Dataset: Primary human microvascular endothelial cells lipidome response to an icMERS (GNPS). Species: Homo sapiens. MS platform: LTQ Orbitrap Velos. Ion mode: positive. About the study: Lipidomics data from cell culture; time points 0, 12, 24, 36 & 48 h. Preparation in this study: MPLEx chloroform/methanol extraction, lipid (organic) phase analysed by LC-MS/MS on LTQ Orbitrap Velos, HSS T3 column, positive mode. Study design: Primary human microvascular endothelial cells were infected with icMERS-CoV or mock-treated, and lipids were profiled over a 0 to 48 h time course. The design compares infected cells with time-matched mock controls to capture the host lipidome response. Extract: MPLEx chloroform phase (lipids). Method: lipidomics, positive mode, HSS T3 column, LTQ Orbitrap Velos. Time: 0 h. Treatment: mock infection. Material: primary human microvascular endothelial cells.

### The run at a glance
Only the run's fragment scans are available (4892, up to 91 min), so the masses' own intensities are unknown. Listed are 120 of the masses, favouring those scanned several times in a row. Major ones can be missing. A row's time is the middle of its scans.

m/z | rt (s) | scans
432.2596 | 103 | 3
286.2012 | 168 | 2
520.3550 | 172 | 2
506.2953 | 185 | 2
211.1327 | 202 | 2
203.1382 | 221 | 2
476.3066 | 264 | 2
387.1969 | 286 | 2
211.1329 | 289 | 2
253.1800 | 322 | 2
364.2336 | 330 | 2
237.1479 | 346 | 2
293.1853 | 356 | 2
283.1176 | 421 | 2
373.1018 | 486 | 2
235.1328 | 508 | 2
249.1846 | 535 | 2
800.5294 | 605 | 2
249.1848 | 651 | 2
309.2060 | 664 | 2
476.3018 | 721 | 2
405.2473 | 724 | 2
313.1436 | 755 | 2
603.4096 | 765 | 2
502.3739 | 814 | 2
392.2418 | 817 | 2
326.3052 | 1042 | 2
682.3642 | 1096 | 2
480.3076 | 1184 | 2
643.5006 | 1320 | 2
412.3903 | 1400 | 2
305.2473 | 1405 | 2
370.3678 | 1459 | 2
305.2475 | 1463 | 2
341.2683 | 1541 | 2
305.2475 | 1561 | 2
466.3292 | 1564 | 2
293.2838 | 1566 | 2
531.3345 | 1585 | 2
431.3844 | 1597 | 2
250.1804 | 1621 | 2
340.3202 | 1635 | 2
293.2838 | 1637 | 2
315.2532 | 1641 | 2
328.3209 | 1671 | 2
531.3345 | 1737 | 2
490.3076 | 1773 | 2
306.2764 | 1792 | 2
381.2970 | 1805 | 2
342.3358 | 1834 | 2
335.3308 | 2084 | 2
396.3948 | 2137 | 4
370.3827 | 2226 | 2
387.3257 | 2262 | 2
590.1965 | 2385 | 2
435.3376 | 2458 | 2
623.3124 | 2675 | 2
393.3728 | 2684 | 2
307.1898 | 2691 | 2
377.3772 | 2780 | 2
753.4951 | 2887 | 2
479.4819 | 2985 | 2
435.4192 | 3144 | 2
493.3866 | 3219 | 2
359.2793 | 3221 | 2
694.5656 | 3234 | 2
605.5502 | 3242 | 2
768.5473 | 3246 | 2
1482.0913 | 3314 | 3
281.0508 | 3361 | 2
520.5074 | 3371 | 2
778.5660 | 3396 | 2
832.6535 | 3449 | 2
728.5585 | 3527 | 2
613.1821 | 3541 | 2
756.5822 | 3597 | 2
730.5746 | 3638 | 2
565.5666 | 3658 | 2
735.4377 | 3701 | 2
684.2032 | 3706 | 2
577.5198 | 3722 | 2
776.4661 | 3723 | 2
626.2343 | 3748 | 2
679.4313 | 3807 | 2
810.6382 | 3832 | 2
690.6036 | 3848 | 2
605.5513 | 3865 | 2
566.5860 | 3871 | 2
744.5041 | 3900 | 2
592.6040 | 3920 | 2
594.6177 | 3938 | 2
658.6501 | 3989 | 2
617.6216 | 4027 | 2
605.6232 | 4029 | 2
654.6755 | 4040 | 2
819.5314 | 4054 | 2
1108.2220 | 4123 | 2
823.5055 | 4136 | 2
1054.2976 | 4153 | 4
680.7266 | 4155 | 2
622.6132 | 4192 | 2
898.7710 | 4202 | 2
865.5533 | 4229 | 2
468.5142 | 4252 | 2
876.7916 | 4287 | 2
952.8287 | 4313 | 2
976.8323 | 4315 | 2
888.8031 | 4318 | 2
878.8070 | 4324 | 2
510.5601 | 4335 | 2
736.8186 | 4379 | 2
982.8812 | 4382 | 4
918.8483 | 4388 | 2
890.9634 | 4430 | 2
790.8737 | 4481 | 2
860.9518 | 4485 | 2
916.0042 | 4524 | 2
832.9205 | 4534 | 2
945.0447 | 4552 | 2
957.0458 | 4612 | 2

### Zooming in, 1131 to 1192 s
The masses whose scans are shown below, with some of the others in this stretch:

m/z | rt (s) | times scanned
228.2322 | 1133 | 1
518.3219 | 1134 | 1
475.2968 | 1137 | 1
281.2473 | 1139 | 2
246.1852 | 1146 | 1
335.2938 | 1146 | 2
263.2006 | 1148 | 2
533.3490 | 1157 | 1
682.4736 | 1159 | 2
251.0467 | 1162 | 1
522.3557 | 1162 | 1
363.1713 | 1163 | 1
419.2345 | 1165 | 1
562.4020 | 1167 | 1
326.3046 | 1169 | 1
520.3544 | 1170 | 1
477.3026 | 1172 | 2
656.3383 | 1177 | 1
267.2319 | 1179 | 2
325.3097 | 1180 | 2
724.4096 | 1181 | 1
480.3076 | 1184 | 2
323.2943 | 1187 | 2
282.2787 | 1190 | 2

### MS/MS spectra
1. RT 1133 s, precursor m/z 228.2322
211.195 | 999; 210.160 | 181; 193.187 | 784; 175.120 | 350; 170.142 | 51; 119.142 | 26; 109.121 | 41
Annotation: Ion formula probably C14H30NO+. A better scan would help confirm this. Some main peaks are unassigned, so the spectrum may be mixed.

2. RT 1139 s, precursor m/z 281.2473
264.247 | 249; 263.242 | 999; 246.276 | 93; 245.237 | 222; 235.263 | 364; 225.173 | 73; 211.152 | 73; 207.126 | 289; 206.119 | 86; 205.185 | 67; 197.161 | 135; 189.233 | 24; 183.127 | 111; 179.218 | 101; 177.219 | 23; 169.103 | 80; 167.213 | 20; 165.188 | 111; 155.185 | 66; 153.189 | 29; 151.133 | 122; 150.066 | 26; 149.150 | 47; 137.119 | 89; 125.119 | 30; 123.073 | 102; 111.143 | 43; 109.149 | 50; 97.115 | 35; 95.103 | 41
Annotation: Ion formula probably C18H33O2+. Some main peaks are unassigned, so the spectrum may be mixed.

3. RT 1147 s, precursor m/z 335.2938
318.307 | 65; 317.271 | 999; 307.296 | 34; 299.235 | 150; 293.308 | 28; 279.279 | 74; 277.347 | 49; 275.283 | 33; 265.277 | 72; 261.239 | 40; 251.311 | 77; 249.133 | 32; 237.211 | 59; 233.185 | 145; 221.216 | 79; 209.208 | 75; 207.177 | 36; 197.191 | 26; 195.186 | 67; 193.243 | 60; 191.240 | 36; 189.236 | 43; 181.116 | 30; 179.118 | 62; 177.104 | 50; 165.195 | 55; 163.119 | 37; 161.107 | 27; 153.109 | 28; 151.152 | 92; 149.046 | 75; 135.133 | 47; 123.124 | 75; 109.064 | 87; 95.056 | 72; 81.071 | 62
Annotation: Composition C22H39O2+; not identified further. A better scan would help confirm this. Some main peaks are unassigned, so the spectrum may be mixed.

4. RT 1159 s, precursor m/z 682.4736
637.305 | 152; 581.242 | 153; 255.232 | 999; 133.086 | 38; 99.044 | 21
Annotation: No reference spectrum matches. Ranked ion formulas (unconfirmed): C34H68NO12+ 0.18.

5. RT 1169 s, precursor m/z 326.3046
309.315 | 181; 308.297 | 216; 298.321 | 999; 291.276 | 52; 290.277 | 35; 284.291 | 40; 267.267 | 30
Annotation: Ion formula probably C20H40NO2+. A better scan would help confirm this. Some main peaks are unassigned, so the spectrum may be mixed.

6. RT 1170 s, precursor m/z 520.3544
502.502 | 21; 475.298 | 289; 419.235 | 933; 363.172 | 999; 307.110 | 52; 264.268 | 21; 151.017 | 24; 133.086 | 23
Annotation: Tentatively bis(2,4-ditert-butylphenyl) ethyl phosphate, CCOP(=O)(Oc1ccc(C(C)(C)C)cc1C(C)(C)C)Oc1ccc(C(C)(C)C)cc1C(C)(C)C (C30H47O4P, [M+NH4]+). A better scan would help confirm this. Confidence 0.65.
Possible structures for C30H47O4P [M+NH4]+ (probability): bis(2,4-ditert-butylphenyl) ethyl phosphate, CCOP(=O)(Oc1ccc(C(C)(C)C)cc1C(C)(C)C)Oc1ccc(C(C)(C)C)cc1C(C)(C)C 65% | none of these 35%
Peak assignments: 307.110 C16H20O4P+ | 363.172 C20H28O4P+ (C10H23N lost) | 419.235 C24H36O4P+ (C6H15N lost) | 475.298 C28H44O4P+ (C2H7N lost)

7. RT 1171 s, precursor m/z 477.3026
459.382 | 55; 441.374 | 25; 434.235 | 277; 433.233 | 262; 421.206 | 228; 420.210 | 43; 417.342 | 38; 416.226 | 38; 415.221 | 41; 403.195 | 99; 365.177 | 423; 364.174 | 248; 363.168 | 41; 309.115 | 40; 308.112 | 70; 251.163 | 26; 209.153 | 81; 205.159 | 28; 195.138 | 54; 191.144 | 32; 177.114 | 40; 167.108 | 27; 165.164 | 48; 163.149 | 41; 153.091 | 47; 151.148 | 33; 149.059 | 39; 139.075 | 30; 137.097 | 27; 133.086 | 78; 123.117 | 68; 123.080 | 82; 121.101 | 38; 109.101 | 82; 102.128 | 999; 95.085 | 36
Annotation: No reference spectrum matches. Formula: undetermined. Small ions: 123.117 C9H15+, 123.080 C8H11O+, 109.101 C8H13+, 102.128 C6H16N+.

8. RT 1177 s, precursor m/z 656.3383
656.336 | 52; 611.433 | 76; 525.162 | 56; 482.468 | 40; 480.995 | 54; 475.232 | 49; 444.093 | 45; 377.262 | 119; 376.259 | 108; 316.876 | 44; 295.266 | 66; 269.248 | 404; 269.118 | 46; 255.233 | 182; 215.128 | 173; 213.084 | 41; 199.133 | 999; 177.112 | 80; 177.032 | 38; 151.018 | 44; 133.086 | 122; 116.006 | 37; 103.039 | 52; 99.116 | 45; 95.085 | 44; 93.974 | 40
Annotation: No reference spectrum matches. Formula: undetermined. Small ions: 133.086 C6H13O3+, 103.039 C4H7O3+.

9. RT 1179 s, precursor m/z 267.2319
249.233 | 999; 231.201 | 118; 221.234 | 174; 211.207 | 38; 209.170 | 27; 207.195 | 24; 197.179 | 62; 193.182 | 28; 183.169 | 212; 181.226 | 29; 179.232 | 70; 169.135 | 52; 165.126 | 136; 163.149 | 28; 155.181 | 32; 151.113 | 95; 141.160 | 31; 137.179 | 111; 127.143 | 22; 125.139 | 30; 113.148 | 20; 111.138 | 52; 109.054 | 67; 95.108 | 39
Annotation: Composition C17H31O2+; not identified further. A better scan would help confirm this. Some main peaks are unassigned, so the spectrum may be mixed.

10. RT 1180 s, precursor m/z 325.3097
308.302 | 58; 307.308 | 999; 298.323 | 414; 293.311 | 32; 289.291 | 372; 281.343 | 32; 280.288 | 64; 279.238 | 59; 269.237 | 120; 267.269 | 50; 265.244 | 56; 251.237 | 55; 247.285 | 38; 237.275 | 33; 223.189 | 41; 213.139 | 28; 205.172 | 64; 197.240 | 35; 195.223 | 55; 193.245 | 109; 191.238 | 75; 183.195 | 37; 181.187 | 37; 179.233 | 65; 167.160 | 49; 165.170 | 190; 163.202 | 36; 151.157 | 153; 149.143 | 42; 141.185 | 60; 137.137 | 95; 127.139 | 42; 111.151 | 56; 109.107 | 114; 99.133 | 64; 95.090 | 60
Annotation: Composition C21H41O2+; not identified further. A better scan would help confirm this. Some main peaks are unassigned, so the spectrum may be mixed.

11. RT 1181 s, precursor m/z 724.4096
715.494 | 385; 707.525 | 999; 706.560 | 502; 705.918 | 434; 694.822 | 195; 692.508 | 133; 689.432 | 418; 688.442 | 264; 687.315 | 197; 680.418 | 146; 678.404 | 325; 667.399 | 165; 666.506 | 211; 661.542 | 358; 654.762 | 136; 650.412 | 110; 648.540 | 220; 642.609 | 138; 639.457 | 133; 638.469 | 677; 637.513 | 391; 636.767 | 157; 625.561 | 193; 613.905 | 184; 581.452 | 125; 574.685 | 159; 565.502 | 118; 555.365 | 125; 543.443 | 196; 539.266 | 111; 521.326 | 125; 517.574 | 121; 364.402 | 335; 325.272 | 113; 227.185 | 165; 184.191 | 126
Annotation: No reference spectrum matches. Formula: undetermined. Mass differences fit CO2 to 680.418, CH2O2 to 678.404.

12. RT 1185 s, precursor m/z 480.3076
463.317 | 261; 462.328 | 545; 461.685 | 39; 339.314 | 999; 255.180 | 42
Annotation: Ion C23H47NO7P+, likely [M+H]+ of C23H46NO7P; structure open. Confidence 0.93. Likely class: Glycerophospholipids. A better scan would help confirm this.

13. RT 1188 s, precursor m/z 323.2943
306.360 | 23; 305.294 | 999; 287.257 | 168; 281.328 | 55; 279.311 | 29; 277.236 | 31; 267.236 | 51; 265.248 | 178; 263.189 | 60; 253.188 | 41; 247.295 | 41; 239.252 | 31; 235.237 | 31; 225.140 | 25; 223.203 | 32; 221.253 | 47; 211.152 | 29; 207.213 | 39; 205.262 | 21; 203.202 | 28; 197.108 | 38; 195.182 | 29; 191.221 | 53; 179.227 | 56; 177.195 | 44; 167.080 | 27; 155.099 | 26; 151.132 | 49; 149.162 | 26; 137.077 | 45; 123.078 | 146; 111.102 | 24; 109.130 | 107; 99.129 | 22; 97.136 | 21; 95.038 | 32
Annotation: Composition C21H39O2+; not identified further. A better scan would help confirm this. Some main peaks are unassigned, so the spectrum may be mixed.

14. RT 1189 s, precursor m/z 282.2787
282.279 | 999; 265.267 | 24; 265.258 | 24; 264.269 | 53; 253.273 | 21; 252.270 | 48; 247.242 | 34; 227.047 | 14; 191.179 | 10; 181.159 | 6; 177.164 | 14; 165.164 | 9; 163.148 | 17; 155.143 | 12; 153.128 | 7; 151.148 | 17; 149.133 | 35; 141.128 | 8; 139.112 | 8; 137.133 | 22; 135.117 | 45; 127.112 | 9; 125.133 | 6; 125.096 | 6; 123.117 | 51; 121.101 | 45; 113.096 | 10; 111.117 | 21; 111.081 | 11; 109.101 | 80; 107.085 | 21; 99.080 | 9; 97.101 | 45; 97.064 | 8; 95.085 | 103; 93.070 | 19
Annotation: Likely the lipid SPB 18:1;O2 (C18H37NO2, [M+H-H2O]+). Confidence 0.73.
Peak assignments: 93.070 C7H9+ | 95.085 C7H11+ (C11H25NO lost) | 97.064 C6H9O+ (C12H27N lost) | 97.101 C7H13+ (C11H23NO lost) | 99.080 C6H11O+ (C12H25N lost) | 107.085 C8H11+ | 109.101 C8H13+ (C10H23NO lost) | 111.081 C7H11O+ (C11H25N lost) | 111.117 C8H15+ (C10H21NO lost) | 113.096 C7H13O+ (C11H23N lost) | 121.101 C9H13+ | 123.117 C9H15+ (C9H21NO lost) | 125.096 C8H13O+ (C10H23N lost) | 125.133 C9H17+ (C9H19NO lost) | 127.112 C8H15O+ (C10H21N lost) | 135.117 C10H15+ | 137.133 C10H17+ (C8H19NO lost) | 139.112 C9H15O+ (C9H21N lost) | 141.128 C9H17O+ (C9H19N lost) | 149.133 C11H17+ | 151.148 C11H19+ (C7H17NO lost) | 153.128 C10H17O+ (C8H19N lost) | 155.143 C10H19O+ (C8H17N lost) | 165.164 C12H21+ (C6H15NO lost) | 181.159 C12H21O+ (C6H15N lost) | 247.242 C18H31+ (H2O + NH3 lost) | 252.270 C17H34N+ (CH2O lost) | 264.269 C18H34N+ (H2O lost) | 282.279 C18H36NO+ (precursor)

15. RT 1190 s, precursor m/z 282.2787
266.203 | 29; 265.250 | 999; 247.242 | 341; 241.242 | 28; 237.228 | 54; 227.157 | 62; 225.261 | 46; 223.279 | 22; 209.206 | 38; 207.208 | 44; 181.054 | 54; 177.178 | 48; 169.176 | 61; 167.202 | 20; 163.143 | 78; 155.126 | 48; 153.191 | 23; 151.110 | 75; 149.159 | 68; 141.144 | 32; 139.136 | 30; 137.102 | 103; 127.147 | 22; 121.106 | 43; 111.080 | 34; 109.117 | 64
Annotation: Ion formula probably C18H36NO+.

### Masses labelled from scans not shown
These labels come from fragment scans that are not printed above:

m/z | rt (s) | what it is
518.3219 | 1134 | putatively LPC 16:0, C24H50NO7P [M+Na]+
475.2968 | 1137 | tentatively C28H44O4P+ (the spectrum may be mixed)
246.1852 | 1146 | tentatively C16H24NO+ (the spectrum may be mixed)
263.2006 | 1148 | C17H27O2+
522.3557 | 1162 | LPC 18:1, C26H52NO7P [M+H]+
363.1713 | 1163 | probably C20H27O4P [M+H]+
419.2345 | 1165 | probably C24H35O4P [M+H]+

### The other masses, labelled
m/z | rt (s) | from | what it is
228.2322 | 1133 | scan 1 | tentatively C14H30NO+ (the spectrum may be mixed)
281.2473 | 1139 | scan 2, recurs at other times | tentatively C18H33O2+ (the spectrum may be mixed) (perhaps background, or a peak's tail)
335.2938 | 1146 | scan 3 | probably C22H39O2+ (the spectrum may be mixed)
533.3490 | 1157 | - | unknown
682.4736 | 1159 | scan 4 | unknown
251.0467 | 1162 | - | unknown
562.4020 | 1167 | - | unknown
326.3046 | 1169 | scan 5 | tentatively C20H40NO2+ (the spectrum may be mixed)
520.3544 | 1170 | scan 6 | tentatively bis(2,4-ditert-butylphenyl) ethyl phosphate, C30H47O4P [M+NH4]+, usually a lab contaminant
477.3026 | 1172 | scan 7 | unknown
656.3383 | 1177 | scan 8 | unknown
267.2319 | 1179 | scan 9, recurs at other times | probably C17H31O2+ (the spectrum may be mixed) (perhaps background, or a peak's tail)
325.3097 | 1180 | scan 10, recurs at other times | probably C21H41O2+ (the spectrum may be mixed) (perhaps background, or a peak's tail)
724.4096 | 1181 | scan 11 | unknown
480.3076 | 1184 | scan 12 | probably C23H46NO7P [M+H]+
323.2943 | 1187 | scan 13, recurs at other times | probably C21H39O2+ (the spectrum may be mixed) (perhaps background, or a peak's tail)
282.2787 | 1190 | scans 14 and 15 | likely SPB 18:1;O2, C18H37NO2 [M+H-H2O]+